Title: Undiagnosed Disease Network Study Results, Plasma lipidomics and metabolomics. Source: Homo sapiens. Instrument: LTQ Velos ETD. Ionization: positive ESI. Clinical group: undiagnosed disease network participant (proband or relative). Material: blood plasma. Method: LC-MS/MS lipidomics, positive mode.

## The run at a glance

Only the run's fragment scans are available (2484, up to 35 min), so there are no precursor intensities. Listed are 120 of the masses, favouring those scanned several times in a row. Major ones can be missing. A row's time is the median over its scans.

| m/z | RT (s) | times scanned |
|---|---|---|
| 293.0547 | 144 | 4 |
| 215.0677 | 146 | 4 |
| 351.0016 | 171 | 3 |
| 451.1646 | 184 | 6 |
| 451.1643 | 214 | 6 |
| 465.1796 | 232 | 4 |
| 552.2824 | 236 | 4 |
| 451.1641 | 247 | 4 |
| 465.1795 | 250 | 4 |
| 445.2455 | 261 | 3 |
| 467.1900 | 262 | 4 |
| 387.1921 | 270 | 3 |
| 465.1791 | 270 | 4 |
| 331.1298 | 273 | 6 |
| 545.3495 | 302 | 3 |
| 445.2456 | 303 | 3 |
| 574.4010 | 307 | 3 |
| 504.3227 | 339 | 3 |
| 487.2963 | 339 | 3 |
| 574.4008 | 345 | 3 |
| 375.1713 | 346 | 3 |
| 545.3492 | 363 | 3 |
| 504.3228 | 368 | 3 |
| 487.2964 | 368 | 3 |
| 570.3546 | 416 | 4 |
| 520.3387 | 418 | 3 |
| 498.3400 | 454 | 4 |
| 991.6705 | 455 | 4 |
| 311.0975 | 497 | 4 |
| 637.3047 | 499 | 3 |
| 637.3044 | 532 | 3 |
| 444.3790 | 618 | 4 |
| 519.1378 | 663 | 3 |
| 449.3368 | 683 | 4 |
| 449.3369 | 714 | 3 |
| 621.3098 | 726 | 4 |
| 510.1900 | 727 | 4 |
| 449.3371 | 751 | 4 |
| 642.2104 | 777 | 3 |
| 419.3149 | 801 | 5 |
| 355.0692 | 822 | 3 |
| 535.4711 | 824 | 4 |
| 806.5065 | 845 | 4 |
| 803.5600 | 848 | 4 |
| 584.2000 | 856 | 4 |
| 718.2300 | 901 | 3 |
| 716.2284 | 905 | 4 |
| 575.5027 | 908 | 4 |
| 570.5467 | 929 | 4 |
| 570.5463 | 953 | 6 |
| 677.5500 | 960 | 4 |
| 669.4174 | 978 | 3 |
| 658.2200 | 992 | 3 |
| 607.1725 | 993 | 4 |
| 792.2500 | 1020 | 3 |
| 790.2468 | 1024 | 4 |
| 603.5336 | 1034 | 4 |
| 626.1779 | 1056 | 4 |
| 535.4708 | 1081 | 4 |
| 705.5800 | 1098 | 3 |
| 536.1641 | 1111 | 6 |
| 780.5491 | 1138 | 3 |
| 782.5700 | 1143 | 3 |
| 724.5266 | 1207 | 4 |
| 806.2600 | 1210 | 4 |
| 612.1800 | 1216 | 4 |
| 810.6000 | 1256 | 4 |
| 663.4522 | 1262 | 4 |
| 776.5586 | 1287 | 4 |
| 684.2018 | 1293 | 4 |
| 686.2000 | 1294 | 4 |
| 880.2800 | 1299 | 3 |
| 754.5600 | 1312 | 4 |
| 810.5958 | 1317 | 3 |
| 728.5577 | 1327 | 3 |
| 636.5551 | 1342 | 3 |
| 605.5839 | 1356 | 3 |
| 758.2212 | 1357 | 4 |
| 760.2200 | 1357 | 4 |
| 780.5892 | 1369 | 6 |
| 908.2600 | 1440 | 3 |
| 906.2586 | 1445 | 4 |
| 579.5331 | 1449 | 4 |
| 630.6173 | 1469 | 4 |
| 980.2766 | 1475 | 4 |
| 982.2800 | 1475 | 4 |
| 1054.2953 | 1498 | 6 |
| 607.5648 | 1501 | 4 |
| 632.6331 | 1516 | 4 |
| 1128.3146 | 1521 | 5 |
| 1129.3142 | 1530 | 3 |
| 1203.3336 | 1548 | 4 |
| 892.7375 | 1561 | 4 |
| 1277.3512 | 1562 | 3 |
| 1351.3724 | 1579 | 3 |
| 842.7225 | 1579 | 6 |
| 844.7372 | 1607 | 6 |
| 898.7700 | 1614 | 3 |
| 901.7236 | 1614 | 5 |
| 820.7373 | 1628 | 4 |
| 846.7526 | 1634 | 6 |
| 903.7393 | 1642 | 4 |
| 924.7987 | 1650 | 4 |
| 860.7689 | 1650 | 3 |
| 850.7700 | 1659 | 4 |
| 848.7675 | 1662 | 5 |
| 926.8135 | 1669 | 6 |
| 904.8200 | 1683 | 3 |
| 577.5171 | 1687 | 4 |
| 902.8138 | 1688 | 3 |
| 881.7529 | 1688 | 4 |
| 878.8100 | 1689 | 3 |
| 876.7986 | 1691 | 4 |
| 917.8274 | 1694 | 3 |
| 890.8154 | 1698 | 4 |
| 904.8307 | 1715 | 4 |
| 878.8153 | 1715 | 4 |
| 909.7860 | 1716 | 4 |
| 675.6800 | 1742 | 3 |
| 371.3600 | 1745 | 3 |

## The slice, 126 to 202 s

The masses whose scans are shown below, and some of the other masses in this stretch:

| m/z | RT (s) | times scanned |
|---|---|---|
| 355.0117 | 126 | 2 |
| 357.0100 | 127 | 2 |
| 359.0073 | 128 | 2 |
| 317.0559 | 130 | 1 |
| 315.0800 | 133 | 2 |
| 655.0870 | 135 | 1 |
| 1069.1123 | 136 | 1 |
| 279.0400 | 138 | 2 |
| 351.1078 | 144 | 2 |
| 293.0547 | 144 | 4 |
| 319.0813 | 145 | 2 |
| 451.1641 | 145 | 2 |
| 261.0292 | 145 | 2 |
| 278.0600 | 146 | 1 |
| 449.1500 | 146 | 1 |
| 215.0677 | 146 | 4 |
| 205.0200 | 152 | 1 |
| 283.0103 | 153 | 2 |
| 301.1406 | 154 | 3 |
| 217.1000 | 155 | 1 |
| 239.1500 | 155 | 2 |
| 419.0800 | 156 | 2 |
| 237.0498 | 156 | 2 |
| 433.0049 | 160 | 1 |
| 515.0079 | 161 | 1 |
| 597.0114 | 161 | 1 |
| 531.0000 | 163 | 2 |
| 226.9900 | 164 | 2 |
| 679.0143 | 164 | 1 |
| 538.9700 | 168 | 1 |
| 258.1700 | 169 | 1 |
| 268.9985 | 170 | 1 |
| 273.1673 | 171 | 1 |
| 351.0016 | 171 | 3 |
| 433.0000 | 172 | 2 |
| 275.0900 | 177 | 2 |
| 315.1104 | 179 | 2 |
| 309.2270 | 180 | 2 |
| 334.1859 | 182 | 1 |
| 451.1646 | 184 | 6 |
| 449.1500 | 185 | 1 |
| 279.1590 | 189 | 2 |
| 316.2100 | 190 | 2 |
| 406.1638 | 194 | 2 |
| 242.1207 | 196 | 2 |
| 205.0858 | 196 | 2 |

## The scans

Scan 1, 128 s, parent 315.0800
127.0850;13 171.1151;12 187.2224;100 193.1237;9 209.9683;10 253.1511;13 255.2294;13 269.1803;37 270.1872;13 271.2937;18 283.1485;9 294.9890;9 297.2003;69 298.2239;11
Ion formula probably C10H16N2NaO8+. This ion alone may not settle the call. Some main peaks are unassigned, so the spectrum may be mixed.

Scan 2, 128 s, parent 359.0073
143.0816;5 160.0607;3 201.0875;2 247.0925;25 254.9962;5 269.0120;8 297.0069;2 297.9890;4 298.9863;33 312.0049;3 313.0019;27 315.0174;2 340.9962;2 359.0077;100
Precursor loses CH2O2 to 313.0019, C2H4O2 to 298.9863. Low-mass fragments fit 143.0816 C6H11N2O2+.

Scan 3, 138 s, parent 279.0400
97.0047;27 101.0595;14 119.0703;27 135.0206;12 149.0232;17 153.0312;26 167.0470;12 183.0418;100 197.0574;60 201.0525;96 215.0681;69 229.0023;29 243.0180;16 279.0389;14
Low-mass fragments fit 119.0703 C5H11O3+.

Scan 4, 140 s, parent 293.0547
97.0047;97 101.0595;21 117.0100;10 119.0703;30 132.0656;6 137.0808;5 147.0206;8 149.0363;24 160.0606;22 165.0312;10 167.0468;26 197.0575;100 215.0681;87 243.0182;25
Reads as inorganic or metal-containing ion. This scan alone may not settle the call. Estimated probability 0.78.

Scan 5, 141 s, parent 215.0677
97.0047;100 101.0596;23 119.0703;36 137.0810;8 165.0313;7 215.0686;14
Ion formula probably C6H16O6P+. Estimated probability 0.68. Likely class: Organic phosphonic acids and derivatives.
Fragment ions:
  215.0686 C6H16O6P+ (precursor)
  165.0313 C5H10O4P+
  119.0703 C5H11O3+ (CH5O3P lost)
  101.0596 C5H9O2+
  97.0047 CH6O3P+

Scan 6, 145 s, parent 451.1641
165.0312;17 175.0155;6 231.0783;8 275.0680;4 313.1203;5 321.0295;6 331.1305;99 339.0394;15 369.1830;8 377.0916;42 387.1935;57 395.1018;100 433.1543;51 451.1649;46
Precursor loses H2O to 433.1543, C4H8 to 395.1018. Formula candidates: C19H33O8P2+, score 0.50. Top candidate: [M+H]+ of C19H32O8P2. Assuming C19H33O8P2+: assigned ions: 433.1543 C19H31O7P2+, 395.1018 C15H25O8P2+, 377.0916 C15H23O7P2+, 369.1830 C19H30O5P+, 339.0394 C11H17O8P2+, 321.0295 C11H15O7P2+, 313.1203 C15H22O5P+, 231.0783 C10H16O4P+, 175.0155 C6H8O4P+, 165.0312 C5H10O4P+.

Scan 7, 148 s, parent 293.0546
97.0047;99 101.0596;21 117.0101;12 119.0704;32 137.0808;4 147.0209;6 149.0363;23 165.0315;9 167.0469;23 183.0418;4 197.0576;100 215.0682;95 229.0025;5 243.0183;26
Reads as inorganic or metal-containing ion. This scan alone may not settle the call. Estimated probability 0.78.

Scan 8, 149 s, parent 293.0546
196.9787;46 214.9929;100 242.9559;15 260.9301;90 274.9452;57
Reads as inorganic or metal-containing ion. This scan alone may not settle the call. Estimated probability 0.78.

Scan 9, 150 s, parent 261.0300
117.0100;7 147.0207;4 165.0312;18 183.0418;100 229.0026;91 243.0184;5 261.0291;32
Reads as metal adduct ion. Estimated probability 0.72.

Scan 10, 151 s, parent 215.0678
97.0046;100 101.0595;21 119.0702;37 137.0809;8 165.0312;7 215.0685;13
Ion formula probably C6H16O6P+. Estimated probability 0.68. Likely class: Organic phosphonic acids and derivatives.
Fragment ions:
  215.0685 C6H16O6P+ (precursor)
  165.0312 C5H10O4P+
  119.0702 C5H11O3+ (CH5O3P lost)
  101.0595 C5H9O2+
  97.0046 CH6O3P+

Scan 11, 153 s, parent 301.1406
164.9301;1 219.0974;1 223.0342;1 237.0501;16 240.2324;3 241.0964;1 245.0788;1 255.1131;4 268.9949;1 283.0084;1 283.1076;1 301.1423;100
Composition C16H22NaO4+; not identified further. This ion alone may not settle the call.

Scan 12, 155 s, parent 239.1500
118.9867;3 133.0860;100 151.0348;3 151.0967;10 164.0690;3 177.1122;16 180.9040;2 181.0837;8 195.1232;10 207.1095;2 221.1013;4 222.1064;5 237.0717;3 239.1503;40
Low-mass fragments fit 151.0967 C6H15O4+, 133.0860 C6H13O3+. Commonly read as 133.0860 (polyethylene glycol unit), though other structures fit.

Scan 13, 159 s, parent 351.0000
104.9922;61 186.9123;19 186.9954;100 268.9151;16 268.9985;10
Reads as salt cluster ion (C8H12O8Na5+). Estimated probability 0.88.

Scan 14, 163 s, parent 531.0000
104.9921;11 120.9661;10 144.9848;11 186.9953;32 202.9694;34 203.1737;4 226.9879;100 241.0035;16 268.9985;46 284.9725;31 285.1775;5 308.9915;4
Reads as inorganic or metal-containing ion. This scan alone may not settle the call. Estimated probability 0.78.

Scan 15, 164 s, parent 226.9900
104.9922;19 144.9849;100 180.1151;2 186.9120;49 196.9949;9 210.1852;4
Reads as inorganic or metal-containing ion. Estimated probability 0.80.

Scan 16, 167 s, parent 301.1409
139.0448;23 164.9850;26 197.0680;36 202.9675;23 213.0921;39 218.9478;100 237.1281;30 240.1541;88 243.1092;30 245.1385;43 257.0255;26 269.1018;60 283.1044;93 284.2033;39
Ion formula probably C16H22NaO4+. This scan alone may not settle the call. Some main peaks are unassigned, so the spectrum may be mixed.

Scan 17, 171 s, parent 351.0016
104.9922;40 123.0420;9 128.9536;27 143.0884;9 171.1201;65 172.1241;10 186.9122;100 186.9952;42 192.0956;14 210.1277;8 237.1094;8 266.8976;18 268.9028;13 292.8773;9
Reads as salt cluster ion (C8H12O8Na5+). This scan alone may not settle the call. Estimated probability 0.95.

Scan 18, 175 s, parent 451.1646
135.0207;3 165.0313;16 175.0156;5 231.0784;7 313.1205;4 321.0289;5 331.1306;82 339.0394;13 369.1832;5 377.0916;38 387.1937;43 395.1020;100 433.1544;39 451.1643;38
Precursor loses H2O to 433.1544, C4H8 to 395.1020. Formula candidates: C19H33O8P2+, score 0.32.

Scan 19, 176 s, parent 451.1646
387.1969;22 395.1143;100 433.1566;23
Formula candidates: C28H23N2O4+, score 0.70. Top candidate: [M+H]+ of C28H22N2O4.

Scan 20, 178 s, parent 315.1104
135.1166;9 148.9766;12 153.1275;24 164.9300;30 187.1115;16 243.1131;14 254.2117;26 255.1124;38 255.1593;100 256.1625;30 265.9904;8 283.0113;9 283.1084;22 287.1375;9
Low-mass fragments fit 153.1275 C10H17O+, 135.1166 C10H15+.

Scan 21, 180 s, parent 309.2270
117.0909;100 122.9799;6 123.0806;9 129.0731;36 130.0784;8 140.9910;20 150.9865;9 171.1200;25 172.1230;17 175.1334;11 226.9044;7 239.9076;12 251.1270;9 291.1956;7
Ion formula probably C15H33O6+. This scan alone may not settle the call. Estimated probability 0.68.
Structure candidates for C15H32O6 [M+H]+, most likely first:
  14% PPG (5), CC(O)COC(C)COC(C)COC(C)COC(C)CO
  86% something else
Fragment ions:
  175.1334 C9H19O3+
  123.0806 C8H11O+
  117.0909 C6H13O2+

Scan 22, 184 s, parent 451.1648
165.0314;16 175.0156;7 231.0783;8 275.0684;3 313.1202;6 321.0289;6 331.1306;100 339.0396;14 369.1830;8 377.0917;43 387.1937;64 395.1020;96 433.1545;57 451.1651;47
Precursor loses H2O to 433.1545, C4H8 to 395.1020. Formula candidates: C19H33O8P2+, score 0.14.

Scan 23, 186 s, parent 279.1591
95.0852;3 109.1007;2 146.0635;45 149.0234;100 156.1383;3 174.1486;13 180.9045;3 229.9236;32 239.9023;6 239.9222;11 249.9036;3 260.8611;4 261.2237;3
Composition C16H23O4+; not identified further. This scan alone may not settle the call.

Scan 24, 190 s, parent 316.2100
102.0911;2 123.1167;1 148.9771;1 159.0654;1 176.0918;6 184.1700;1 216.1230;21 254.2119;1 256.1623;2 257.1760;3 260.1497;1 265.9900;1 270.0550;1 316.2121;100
Likely formula C16H29NO5 ([M+H]+, ion C16H30NO5+). Estimated probability 0.77.
Structure candidates for C16H29NO5 [M+H]+, most likely first:
  37% COC(=O)CCC(=O)OCCN1C(C)(C)CC(O)CC1(C)C
  17% C=C(CC(=O)OC)OOCCN1C(C)(C)CC(O)CC1(C)C
  46% something else
Fragment ions:
  316.2121 C16H30NO5+ (precursor)
  216.1230 C10H18NO4+
  176.0918 C7H14NO4+
  159.0654 C7H11O4+
  123.1167 C9H15+
  102.0911 C5H12NO+

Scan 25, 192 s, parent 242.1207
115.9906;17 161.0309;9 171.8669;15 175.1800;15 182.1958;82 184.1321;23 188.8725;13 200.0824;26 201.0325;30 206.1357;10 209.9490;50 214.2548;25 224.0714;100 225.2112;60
Ion formula probably C12H20NO2S+. This scan alone may not settle the call. Some main peaks are unassigned, so the spectrum may be mixed.

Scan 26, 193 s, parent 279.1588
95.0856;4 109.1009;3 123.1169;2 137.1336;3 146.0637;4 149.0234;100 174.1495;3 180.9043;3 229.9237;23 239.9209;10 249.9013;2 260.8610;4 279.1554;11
[M+H]+ of C16H22O4; a weak lead is Dibutyl phthalate, CCCCOC(=O)c1ccccc1C(=O)OCCCC or something close to it. Estimated probability 0.67.
Fragment ions:
  149.0234 C8H5O3+

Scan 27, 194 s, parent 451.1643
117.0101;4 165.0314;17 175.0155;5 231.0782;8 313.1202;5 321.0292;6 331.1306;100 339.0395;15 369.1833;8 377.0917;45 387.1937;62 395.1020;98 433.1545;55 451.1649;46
Precursor loses H2O to 433.1545, C4H8 to 395.1020. Formula candidates: C19H33O8P2+, score 0.34.

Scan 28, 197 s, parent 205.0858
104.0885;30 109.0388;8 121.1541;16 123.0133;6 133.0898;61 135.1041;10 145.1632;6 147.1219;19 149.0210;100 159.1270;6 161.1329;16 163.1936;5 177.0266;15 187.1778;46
Composition C12H13O3+; not identified further. This scan alone may not settle the call. Some main peaks are unassigned, so the spectrum may be mixed.

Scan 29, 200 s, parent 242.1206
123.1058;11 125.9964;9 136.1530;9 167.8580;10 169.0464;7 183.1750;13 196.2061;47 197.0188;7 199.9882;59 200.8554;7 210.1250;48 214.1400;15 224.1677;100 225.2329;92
Ion formula probably C12H20NO2S+. This scan alone may not settle the call. Some main peaks are unassigned, so the spectrum may be mixed.

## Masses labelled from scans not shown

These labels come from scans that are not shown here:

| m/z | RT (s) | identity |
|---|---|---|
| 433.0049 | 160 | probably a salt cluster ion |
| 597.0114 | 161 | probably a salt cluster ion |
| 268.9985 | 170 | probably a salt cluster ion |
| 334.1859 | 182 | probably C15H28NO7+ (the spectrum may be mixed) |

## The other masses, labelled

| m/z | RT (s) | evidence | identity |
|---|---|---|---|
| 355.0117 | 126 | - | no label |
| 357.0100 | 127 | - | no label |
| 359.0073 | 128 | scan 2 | no label |
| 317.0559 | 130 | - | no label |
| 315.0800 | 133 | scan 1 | tentatively C10H16N2NaO8+ (the spectrum may be mixed) |
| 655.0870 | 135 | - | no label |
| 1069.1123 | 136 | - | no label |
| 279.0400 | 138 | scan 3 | no label |
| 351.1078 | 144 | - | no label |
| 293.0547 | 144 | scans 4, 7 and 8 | probably an inorganic or metal-containing ion |
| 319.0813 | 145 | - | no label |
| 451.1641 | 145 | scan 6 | no label |
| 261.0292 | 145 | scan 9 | probably a metal adduct ion |
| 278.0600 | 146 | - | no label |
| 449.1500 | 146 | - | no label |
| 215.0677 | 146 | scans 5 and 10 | tentatively C6H16O6P+ |
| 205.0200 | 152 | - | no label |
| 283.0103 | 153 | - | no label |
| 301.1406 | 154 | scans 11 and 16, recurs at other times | probably C16H22NaO4+ (perhaps background, or a peak's tail) |
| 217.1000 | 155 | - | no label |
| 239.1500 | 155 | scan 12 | no label |
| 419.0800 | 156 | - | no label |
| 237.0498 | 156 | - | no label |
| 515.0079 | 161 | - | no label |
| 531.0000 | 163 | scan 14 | probably an inorganic or metal-containing ion |
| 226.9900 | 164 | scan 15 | probably an inorganic or metal-containing ion |
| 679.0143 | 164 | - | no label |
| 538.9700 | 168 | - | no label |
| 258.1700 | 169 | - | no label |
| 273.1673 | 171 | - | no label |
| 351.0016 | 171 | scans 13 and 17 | probably a salt cluster ion |
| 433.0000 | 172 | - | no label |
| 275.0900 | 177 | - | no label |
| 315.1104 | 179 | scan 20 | no label |
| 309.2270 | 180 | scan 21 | tentatively C15H33O6+ |
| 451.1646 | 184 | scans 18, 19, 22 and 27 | no label |
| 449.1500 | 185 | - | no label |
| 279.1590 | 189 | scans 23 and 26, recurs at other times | tentatively Dibutyl phthalate or an isomer, C16H22O4 [M+H]+, usually a lab contaminant (perhaps background, or a peak's tail) |
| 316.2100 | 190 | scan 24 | probably C16H29NO5 [M+H]+ |
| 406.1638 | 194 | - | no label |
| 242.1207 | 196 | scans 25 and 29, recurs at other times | tentatively C12H20NO2S+ (the spectrum may be mixed) (perhaps background, or a peak's tail) |
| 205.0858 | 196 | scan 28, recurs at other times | probably C12H13O3+ (the spectrum may be mixed) (perhaps background, or a peak's tail) |